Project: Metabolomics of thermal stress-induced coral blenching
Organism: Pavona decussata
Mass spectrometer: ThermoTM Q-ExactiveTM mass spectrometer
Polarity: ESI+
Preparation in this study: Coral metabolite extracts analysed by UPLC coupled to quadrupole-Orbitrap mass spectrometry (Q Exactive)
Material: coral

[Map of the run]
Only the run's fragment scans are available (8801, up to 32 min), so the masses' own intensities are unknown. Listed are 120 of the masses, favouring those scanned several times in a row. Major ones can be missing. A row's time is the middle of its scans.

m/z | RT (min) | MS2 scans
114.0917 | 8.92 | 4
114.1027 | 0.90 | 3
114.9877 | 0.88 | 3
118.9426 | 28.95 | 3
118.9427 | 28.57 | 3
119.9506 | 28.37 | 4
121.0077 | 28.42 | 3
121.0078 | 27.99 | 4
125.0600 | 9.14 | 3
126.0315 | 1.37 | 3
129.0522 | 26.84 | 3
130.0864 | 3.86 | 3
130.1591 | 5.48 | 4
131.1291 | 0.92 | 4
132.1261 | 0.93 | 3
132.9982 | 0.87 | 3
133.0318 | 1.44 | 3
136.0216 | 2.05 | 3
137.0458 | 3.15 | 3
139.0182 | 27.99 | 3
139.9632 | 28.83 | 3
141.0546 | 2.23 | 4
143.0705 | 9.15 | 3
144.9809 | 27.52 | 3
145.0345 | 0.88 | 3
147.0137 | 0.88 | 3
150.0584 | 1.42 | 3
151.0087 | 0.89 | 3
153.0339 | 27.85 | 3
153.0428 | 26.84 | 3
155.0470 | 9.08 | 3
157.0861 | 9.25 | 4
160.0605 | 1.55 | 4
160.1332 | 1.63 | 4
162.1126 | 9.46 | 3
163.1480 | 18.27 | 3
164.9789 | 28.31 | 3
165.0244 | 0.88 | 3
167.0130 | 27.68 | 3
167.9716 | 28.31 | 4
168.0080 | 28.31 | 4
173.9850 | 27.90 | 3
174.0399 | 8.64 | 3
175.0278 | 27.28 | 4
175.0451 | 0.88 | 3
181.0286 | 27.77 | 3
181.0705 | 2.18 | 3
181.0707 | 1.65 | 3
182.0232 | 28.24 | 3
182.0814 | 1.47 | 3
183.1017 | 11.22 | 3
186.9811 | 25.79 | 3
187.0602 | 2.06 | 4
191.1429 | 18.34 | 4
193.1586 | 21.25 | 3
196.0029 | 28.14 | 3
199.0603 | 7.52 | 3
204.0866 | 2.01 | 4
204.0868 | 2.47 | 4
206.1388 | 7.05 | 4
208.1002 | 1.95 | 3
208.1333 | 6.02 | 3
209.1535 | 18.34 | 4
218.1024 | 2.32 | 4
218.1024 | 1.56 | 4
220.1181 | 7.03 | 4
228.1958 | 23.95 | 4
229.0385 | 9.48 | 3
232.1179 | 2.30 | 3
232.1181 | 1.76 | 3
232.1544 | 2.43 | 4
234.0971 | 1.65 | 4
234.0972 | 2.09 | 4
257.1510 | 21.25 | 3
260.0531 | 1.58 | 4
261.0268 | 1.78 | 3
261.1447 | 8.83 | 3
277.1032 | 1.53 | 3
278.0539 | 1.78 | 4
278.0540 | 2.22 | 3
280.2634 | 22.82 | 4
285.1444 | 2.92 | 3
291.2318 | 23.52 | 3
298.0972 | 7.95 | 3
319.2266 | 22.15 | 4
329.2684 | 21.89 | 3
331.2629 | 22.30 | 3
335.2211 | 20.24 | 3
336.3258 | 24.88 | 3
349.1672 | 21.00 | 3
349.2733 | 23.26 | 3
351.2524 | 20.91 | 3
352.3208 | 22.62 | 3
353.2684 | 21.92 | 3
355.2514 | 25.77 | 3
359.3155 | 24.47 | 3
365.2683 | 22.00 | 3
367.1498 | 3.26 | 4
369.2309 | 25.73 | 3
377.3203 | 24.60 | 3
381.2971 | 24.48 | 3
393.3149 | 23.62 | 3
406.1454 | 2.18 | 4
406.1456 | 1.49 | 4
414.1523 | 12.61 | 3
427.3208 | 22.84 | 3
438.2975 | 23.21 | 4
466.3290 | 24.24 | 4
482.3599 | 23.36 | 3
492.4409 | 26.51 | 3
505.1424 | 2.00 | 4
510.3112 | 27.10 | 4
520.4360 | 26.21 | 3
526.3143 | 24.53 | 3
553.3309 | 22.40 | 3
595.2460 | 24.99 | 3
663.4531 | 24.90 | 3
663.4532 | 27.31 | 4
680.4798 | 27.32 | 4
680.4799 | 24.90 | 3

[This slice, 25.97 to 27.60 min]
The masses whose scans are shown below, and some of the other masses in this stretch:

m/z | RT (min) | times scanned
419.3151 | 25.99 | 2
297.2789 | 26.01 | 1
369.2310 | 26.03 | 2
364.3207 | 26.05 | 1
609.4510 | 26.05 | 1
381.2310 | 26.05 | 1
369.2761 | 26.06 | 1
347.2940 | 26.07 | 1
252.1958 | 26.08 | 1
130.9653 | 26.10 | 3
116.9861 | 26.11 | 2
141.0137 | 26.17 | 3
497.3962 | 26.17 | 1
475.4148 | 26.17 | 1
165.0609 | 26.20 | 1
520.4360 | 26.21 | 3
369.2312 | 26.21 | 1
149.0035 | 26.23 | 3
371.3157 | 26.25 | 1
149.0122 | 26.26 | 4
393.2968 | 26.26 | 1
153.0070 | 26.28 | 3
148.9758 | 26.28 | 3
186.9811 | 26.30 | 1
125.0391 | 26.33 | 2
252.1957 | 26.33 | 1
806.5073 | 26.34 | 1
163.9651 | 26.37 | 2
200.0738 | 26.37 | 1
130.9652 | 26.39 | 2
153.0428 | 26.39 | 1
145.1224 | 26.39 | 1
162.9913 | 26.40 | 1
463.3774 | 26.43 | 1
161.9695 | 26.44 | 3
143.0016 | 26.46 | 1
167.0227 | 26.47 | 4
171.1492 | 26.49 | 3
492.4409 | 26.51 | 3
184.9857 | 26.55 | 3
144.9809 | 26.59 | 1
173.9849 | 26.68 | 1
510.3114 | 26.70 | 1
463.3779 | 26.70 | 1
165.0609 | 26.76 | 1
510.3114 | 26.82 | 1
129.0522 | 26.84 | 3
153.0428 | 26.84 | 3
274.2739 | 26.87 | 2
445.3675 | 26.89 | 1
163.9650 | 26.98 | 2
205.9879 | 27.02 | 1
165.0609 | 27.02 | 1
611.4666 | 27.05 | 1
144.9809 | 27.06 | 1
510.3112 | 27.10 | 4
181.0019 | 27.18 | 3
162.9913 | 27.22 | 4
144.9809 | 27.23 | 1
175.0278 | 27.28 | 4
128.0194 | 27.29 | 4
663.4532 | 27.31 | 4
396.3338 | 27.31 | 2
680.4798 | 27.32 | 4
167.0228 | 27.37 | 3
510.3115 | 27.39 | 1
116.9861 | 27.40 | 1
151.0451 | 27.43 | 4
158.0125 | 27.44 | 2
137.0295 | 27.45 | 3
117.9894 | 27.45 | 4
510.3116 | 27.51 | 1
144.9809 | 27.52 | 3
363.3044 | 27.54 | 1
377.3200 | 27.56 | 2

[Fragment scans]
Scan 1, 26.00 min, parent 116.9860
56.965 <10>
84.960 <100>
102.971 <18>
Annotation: Likely inorganic or metal-containing ion. Confidence 0.80.

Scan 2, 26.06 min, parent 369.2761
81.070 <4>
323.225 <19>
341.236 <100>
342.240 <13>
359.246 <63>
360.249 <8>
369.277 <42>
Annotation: Ion formula C23H38NaO2+; adduct and structure open. This ion alone may not settle the call. Some main peaks are unassigned, so the spectrum may be mixed.

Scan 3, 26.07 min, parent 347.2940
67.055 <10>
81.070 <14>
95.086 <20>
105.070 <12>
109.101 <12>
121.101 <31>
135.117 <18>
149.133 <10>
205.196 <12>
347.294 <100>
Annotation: Level 3: related to FA 22:4, with +CH2 (+14.0157 Da). Formula C23H38O2, [M+H]+. Likely change: one more CH2 (methylated form or homolog). The scaffold is a hypothesis.
Peaks:
- 81.070 C6H9+
- 95.086 C7H11+
- 105.070 C8H9+
- 109.101 C8H13+
- 121.101 C9H13+
- 135.117 C10H15+
- 149.133 C11H17+
- 205.196 C15H25+
- 347.294 C23H39O2+ precursor

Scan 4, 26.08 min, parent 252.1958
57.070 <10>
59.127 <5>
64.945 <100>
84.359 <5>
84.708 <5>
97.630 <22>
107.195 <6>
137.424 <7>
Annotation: Ion formula probably C15H26NO2+. Some main peaks are unassigned, so the spectrum may be mixed.

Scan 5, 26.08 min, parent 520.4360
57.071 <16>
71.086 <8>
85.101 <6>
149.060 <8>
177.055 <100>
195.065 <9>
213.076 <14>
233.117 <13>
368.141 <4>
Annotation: C32H58NO4+; most likely C32H54O4 as [M+NH4]+. No structure assigned. Confidence 0.95.
Peaks:
- 57.071 C4H9+
- 71.086 C5H11+
- 85.101 C6H13+
- 149.060 C9H9O2+
- 177.055 C10H9O3+
- 195.065 C10H11O4+
- 233.117 C14H17O3+

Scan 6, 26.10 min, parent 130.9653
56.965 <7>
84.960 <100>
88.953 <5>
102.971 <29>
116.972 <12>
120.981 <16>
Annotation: Likely inorganic or metal-containing ion. Confidence 0.80.

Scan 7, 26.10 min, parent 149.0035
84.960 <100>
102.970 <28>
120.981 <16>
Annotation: Likely inorganic or metal-containing ion. Confidence 0.80.

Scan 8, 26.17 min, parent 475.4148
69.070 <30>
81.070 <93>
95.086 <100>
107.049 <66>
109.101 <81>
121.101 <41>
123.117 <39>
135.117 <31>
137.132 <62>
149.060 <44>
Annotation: Ion formula C31H55O3+; adduct and structure open. Confidence 0.98.
Peaks:
- 69.070 C5H9+
- 81.070 C6H9+
- 95.086 C7H11+
- 107.049 C7H7O+
- 109.101 C8H13+
- 121.101 C9H13+
- 123.117 C9H15+
- 135.117 C10H15+
- 137.132 C10H17+
- 149.060 C9H9O2+

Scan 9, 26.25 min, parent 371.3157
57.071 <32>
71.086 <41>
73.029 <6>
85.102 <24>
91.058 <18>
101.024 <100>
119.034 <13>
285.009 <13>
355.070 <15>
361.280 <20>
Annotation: C22H43O4+; most likely C22H42O4 as [M+H]+. No structure assigned. Confidence 0.99. Likely class: Fatty Acyls.
Peaks:
- 57.071 C4H9+
- 71.086 C5H11+
- 73.029 C3H5O2+
- 85.102 C6H13+
- 101.024 C4H5O3+
- 119.034 C4H7O4+
Candidates for C22H42O4 [M+H]+, with the chance of each:
- 4-octadecoxy-4-oxobutanoic acid, CCCCCCCCCCCCCCCCCCOC(=O)CCC(=O)O, p=0.14
- 1-O-ethyl 4-O-hexadecyl butanedioate, CCCCCCCCCCCCCCCCOC(=O)CCC(=O)OCC, p=0.07
- other, p=0.79

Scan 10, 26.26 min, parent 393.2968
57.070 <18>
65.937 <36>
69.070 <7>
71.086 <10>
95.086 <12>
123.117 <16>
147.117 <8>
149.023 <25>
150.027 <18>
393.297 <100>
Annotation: Comes out with scan 9, and together they fit one molecule, C22H42O4, as [M+H]+ there and [M+Na]+ here. So this ion is probably C22H42NaO4+.
Peaks:
- 57.070 C4H9+
- 69.070 C5H9+
- 71.086 C5H11+
- 95.086 C7H11+
- 123.117 C9H15+
- 147.117 C11H15+
- 393.297 C22H42NaO4+ precursor

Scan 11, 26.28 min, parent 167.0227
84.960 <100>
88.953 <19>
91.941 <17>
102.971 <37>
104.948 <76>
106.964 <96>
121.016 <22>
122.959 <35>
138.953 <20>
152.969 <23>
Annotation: Likely inorganic or metal-containing ion. Confidence 0.80.

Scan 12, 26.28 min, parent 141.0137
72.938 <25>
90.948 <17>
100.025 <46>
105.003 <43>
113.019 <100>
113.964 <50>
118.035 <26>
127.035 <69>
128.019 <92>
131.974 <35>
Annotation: Likely inorganic or metal-containing ion. A better scan would help confirm this. Confidence 0.78.

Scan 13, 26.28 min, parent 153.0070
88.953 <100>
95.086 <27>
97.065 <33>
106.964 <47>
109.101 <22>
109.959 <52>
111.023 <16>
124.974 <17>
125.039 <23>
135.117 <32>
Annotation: Formula: undetermined. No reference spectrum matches.

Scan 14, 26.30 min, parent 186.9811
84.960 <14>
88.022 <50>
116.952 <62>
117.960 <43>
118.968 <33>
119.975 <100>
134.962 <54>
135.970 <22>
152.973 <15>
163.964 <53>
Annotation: Likely inorganic or metal-containing ion. Confidence 0.80.

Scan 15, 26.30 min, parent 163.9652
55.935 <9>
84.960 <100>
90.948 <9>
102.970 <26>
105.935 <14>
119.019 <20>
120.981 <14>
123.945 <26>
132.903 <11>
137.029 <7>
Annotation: Likely inorganic or metal-containing ion. Confidence 0.80.

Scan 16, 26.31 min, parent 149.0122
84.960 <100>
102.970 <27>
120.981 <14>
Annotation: Likely calcium adduct ion: CaC3H9O4+. Confidence 0.72.

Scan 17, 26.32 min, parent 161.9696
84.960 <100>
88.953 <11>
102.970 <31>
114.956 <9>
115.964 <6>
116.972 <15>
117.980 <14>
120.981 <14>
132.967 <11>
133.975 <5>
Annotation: Likely inorganic or metal-containing ion. Confidence 0.80.

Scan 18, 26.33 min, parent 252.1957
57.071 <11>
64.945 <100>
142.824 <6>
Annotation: Ion formula probably C15H26NO2+. Some main peaks are unassigned, so the spectrum may be mixed.

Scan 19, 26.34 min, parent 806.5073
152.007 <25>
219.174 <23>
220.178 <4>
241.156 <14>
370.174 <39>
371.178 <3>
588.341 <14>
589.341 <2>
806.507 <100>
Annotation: Tentatively Irganox 3114, CC(C)(C)c1cc(Cn2c(=O)n(Cc3cc(C(C)(C)C)c(O)c(C(C)(C)C)c3)c(=O)n(Cc3cc(C(C)(C)C)c(O)c(C(C)(C)C)c3)c2=O)cc(C(C)(C)C)c1O (C48H69N3O6, [M+Na]+). Confidence 0.68. Likely class: Benzene and substituted derivatives.
Peaks:
- 152.007 C3H3N3NaO3+
- 219.174 C15H23O+
- 370.174 C18H25N3NaO4+
- 588.341 C33H47N3NaO5+
- 589.341 C37H46N2NaO3+
- 806.507 C48H69N3NaO6+ precursor
Candidates for C48H69N3O6 [M+Na]+, with the chance of each:
- Irganox 3114, CC(C)(C)c1cc(Cn2c(=O)n(Cc3cc(C(C)(C)C)c(O)c(C(C)(C)C)c3)c(=O)n(Cc3cc(C(C)(C)C)c(O)c(C(C)(C)C)c3)c2=O)cc(C(C)(C)C)c1O, p=0.68
- other, p=0.32

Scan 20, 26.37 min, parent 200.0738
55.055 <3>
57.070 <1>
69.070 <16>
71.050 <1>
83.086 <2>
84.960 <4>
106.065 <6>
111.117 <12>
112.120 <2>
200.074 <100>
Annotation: Low-mass fragments fit 106.065 C7H8N+, 83.086 C6H11+, 71.050 C4H7O+, 69.070 C5H9+, 57.070 C4H9+, 55.055 C4H7+. Formula: undetermined. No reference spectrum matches.

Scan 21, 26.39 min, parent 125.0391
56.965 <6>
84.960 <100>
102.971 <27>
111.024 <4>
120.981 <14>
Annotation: Likely inorganic or metal-containing ion. Confidence 0.80.

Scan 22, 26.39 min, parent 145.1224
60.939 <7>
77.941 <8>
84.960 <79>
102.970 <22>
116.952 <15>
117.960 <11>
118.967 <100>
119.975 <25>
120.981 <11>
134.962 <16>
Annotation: C8H17O2+; most likely C8H16O2 as [M+H]+. No structure assigned. Some main peaks are unassigned, so the spectrum may be mixed.

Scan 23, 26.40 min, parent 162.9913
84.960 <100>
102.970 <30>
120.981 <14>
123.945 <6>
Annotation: Likely inorganic or metal-containing ion. Confidence 0.80.

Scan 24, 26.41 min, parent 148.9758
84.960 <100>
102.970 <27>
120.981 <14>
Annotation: Mass differences fit CO to 120.981, CH2O2 to 102.970, CH2O2 + H2O to 84.960. Formula: undetermined. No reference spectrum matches.

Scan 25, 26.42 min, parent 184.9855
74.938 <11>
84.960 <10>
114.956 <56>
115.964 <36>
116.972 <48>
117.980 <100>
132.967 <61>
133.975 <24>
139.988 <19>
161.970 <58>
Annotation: Likely inorganic or metal-containing ion. Confidence 0.80.

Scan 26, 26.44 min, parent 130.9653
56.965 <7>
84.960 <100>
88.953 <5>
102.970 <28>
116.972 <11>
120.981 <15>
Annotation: Likely inorganic or metal-containing ion. Confidence 0.80.

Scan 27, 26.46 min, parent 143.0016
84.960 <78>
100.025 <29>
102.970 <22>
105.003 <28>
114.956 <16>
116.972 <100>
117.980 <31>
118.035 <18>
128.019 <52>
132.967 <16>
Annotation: Likely inorganic or metal-containing ion. Confidence 0.80.

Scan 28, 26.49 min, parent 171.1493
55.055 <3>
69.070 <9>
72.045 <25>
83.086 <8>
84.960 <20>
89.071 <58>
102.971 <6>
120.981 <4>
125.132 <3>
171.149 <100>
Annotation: Tentatively 3-Cyclohexyl-1,1-dimethylurea, CN(C)C(=O)NC1CCCCC1 (C9H18N2O, [M+H]+). Confidence 0.62.
Peaks:
- 55.055 C4H7+
- 69.070 C5H9+
- 72.045 C3H6NO+ (loss of C6H13N)
- 83.086 C6H11+ (loss of C3H8N2O)
- 89.071 C3H9N2O+ (loss of C6H10)
- 171.149 C9H19N2O+ precursor
Candidates for C9H18N2O [M+H]+, with the chance of each:
- 3-Cyclohexyl-1,1-dimethylurea, CN(C)C(=O)NC1CCCCC1, p=0.62
- other, p=0.38

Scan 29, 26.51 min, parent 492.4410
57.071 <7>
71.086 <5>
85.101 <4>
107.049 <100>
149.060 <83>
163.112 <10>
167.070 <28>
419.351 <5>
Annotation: Tentatively octadecyl 3-(3-tert-butyl-4-hydroxyphenyl)propanoate, CCCCCCCCCCCCCCCCCCOC(=O)CCc1ccc(O)c(C(C)(C)C)c1 or a related isomer (C31H54O3, [M+NH4]+). Confidence 0.53. Likely class: Fatty Acyls.
Peaks:
- 57.071 C4H9+
- 71.086 C5H11+
- 85.101 C6H13+
- 107.049 C7H7O+
- 149.060 C9H9O2+
- 163.112 C11H15O+
- 167.070 C9H11O3+
- 419.351 C27H47O3+ (loss of C4H11N)

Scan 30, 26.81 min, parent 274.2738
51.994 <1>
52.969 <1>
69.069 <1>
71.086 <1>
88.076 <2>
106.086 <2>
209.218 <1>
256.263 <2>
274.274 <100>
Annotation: Ion formula C16H36NO2+; adduct and structure open. Confidence 1.00. Likely class: Fatty Acyls.
Peaks:
- 69.069 C5H9+
- 71.086 C5H11+
- 256.263 C16H34NO+ (loss of H2O)
- 274.274 C16H36NO2+ precursor

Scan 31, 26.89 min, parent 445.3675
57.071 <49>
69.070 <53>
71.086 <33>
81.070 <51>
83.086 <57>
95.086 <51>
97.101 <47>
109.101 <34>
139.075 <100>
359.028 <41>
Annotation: Ion formula C29H49O3+; adduct and structure open. Confidence 0.98.
Peaks:
- 57.071 C4H9+
- 69.070 C5H9+
- 71.086 C5H11+
- 81.070 C6H9+
- 83.086 C6H11+
- 95.086 C7H11+
- 97.101 C7H13+
- 109.101 C8H13+
- 139.075 C8H11O2+

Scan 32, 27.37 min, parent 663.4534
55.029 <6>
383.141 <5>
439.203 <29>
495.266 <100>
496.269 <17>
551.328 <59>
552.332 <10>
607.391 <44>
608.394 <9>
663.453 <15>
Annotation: Putatively Tris(2,4-di-tert-butylphenyl)phosphate (C42H63O4P, [M+H]+): CC(C)(C)c1ccc(OP(=O)(Oc2ccc(C(C)(C)C)cc2C(C)(C)C)Oc2ccc(C(C)(C)C)cc2C(C)(C)C)c(C(C)(C)C)c1 Regioisomers cannot be ruled out by MS2. Compound class: Organic phosphoric acids and derivatives.
Peaks:
- 383.141 C22H24O4P+
- 439.203 C26H32O4P+
- 495.266 C30H40O4P+
- 551.328 C34H48O4P+
- 607.391 C38H56O4P+ (loss of C4H8)
- 663.453 C42H64O4P+ precursor

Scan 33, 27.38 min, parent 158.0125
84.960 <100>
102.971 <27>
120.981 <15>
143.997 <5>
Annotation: Likely calcium adduct ion: CaC4H8NO3+. Confidence 0.67.

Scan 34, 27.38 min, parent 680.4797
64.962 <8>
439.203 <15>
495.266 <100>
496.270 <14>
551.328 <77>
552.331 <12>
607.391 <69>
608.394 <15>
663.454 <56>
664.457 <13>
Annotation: Appears at about the same time as scan 32, and together they fit one molecule, C42H63O4P, as [M+H]+ there and [M+NH4]+ here. Tentatively Tris(2,4-di-tert-butylphenyl)phosphate, CC(C)(C)c1ccc(OP(=O)(Oc2ccc(C(C)(C)C)cc2C(C)(C)C)Oc2ccc(C(C)(C)C)cc2C(C)(C)C)c(C(C)(C)C)c1 (C42H63O4P, [M+NH4]+). Confidence 0.54. Likely class: Organic phosphoric acids and derivatives.
Peaks:
- 439.203 C26H32O4P+
- 495.266 C30H40O4P+
- 551.328 C34H48O4P+
- 607.391 C38H56O4P+ (loss of C4H11N)
- 663.454 C42H64O4P+ (loss of NH3)
Candidates for C42H63O4P [M+NH4]+, with the chance of each:
- Tris(2,4-di-tert-butylphenyl)phosphate, CC(C)(C)c1ccc(OP(=O)(Oc2ccc(C(C)(C)C)cc2C(C)(C)C)Oc2ccc(C(C)(C)C)cc2C(C)(C)C)c(C(C)(C)C)c1, p=0.54
- other, p=0.46

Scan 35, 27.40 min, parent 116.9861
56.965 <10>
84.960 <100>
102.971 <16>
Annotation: Likely inorganic or metal-containing ion. Confidence 0.80.

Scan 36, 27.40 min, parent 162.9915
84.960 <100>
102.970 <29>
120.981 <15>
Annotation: Likely inorganic or metal-containing ion. Confidence 0.80.

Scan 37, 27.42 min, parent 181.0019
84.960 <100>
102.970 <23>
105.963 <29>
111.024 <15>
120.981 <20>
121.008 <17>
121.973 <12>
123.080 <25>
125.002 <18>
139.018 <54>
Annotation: Likely calcium adduct ion: CaC4H8NO3Na+. Confidence 0.65.

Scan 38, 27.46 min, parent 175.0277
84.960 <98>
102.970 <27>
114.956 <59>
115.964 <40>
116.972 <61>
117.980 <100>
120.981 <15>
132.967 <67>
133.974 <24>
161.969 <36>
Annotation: Likely inorganic or metal-containing ion. Confidence 0.80.

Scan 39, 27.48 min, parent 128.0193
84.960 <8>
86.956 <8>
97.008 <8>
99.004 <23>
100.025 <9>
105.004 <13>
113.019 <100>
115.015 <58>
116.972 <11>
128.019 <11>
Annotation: Formula: undetermined. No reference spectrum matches.

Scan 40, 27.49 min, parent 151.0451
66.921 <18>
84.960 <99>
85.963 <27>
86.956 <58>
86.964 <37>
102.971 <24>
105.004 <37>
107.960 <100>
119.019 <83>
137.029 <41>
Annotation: Mass differences fit CH4O to 119.019, C2H6O to 105.004. Formula: undetermined. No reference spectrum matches.

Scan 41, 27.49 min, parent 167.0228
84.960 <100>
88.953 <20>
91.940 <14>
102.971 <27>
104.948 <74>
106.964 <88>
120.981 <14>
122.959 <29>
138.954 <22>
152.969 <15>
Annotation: Likely inorganic or metal-containing ion. Confidence 0.80.

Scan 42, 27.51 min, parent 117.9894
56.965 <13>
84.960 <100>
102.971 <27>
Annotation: Likely inorganic or metal-containing ion. Confidence 0.80.

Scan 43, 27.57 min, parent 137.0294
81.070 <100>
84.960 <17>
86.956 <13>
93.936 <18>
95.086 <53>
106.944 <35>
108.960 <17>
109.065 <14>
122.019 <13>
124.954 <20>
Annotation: Formula: undetermined. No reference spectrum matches.

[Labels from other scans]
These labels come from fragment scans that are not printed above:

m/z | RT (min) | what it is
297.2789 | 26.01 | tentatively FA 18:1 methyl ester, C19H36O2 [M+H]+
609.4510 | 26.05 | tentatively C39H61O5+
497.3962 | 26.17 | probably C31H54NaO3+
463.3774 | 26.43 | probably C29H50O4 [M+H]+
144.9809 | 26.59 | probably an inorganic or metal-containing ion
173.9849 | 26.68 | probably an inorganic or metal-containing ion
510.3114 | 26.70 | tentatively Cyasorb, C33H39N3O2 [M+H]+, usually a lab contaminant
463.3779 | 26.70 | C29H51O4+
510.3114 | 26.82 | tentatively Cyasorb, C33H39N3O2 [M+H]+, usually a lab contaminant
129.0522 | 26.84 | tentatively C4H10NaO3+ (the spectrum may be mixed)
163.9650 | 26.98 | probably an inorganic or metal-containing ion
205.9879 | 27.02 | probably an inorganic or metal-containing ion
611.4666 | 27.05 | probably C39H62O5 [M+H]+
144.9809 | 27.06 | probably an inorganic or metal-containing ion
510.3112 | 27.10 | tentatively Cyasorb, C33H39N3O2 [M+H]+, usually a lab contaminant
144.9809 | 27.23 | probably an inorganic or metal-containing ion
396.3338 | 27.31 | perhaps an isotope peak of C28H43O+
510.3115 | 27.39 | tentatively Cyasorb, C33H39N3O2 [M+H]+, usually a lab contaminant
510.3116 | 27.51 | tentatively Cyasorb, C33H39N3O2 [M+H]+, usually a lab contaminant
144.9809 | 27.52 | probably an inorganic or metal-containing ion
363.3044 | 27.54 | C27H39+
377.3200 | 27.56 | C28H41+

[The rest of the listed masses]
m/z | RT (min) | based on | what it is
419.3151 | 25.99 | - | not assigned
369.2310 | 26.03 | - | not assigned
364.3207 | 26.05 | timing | probably [M+NH4]+ of the molecule that gives 347.2940 (C23H38O2)
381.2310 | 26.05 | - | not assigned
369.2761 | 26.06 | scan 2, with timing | probably [M+Na]+ of the molecule that gives 347.2940 (C23H38O2)
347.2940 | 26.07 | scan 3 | probably C23H38O2 [M+H]+
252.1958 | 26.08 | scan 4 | tentatively C15H26NO2+ (the spectrum may be mixed)
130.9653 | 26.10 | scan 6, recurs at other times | probably an inorganic or metal-containing ion (perhaps background, or a peak's tail)
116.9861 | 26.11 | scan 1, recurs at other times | probably an inorganic or metal-containing ion (perhaps background, or a peak's tail)
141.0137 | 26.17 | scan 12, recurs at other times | probably an inorganic or metal-containing ion (perhaps background, or a peak's tail)
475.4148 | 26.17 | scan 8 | C31H55O3+
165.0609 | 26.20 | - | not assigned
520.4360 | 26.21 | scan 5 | probably C32H54O4 [M+NH4]+
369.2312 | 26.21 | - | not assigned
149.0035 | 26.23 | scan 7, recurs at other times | probably an inorganic or metal-containing ion (perhaps background, or a peak's tail)
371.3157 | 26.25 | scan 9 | probably C22H42O4 [M+H]+
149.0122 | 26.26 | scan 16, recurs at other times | probably a calcium adduct ion (perhaps background, or a peak's tail)
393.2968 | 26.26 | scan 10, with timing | probably [M+Na]+ of the molecule that gives 371.3157 (C22H42O4)
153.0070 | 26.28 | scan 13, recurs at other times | not assigned (perhaps background, or a peak's tail)
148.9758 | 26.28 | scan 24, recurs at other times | not assigned (perhaps background, or a peak's tail)
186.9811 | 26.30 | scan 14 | probably an inorganic or metal-containing ion
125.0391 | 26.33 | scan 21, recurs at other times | probably an inorganic or metal-containing ion (perhaps background, or a peak's tail)
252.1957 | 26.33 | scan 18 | tentatively C15H26NO2+ (the spectrum may be mixed)
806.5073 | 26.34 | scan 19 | tentatively Irganox 3114, C48H69N3O6 [M+Na]+, usually a lab contaminant
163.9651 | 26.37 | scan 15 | probably an inorganic or metal-containing ion
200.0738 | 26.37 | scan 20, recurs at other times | not assigned (perhaps background, or a peak's tail)
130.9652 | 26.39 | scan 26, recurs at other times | probably an inorganic or metal-containing ion (perhaps background, or a peak's tail)
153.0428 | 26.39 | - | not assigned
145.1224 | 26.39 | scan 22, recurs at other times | probably C8H16O2 [M+H]+ (the spectrum may be mixed) (perhaps background, or a peak's tail)
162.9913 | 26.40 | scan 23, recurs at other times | probably an inorganic or metal-containing ion (perhaps background, or a peak's tail)
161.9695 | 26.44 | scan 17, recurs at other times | probably an inorganic or metal-containing ion (perhaps background, or a peak's tail)
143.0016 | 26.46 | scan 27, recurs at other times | probably an inorganic or metal-containing ion (perhaps background, or a peak's tail)
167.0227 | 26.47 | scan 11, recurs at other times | probably an inorganic or metal-containing ion (perhaps background, or a peak's tail)
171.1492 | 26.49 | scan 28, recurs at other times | tentatively 3-Cyclohexyl-1,1-dimethylurea, C9H18N2O [M+H]+ (perhaps background, or a peak's tail)
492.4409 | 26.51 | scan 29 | tentatively octadecyl 3-(3-tert-butyl-4-hydroxyphenyl)propanoate or an isomer, C31H54O3 [M+NH4]+, usually a lab contaminant
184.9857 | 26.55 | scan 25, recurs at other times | probably an inorganic or metal-containing ion (perhaps background, or a peak's tail)
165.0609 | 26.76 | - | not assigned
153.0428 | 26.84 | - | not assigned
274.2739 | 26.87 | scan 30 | C16H36NO2+
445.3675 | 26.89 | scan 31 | C29H49O3+
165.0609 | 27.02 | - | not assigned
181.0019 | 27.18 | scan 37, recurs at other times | probably a calcium adduct ion (perhaps background, or a peak's tail)
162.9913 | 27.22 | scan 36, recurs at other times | probably an inorganic or metal-containing ion (perhaps background, or a peak's tail)
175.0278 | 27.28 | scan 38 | probably an inorganic or metal-containing ion
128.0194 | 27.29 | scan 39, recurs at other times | not assigned (perhaps background, or a peak's tail)
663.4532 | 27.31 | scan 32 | putatively Tris(2,4-di-tert-butylphenyl)phosphate, C42H63O4P [M+H]+, usually a lab contaminant
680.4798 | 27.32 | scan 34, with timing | probably [M+NH4]+ of the molecule that gives 663.4532 (putatively Tris(2,4-di-tert-butylphenyl)phosphate), usually a lab contaminant
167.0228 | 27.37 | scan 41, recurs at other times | probably an inorganic or metal-containing ion (perhaps background, or a peak's tail)
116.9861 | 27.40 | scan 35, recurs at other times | probably an inorganic or metal-containing ion (perhaps background, or a peak's tail)
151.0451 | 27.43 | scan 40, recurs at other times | not assigned (perhaps background, or a peak's tail)
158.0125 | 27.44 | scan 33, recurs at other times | probably a calcium adduct ion (perhaps background, or a peak's tail)
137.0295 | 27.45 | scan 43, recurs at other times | not assigned (perhaps background, or a peak's tail)
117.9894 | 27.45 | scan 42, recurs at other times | probably an inorganic or metal-containing ion (perhaps background, or a peak's tail)

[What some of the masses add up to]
- At 26.07 min, 3 masses probably come from one molecule, C23H38O2: 347.2940 [M+H]+, 369.2761 [M+Na]+ and 364.3207 [M+NH4]+.
- At 26.25 min, 2 masses probably come from one molecule, C22H42O4: 371.3157 [M+H]+ and 393.2968 [M+Na]+.
- At 27.31 min, 2 masses probably come from one molecule, putatively Tris(2,4-di-tert-butylphenyl)phosphate (C42H63O4P), usually a lab contaminant: 663.4532 [M+H]+ and 680.4798 [M+NH4]+.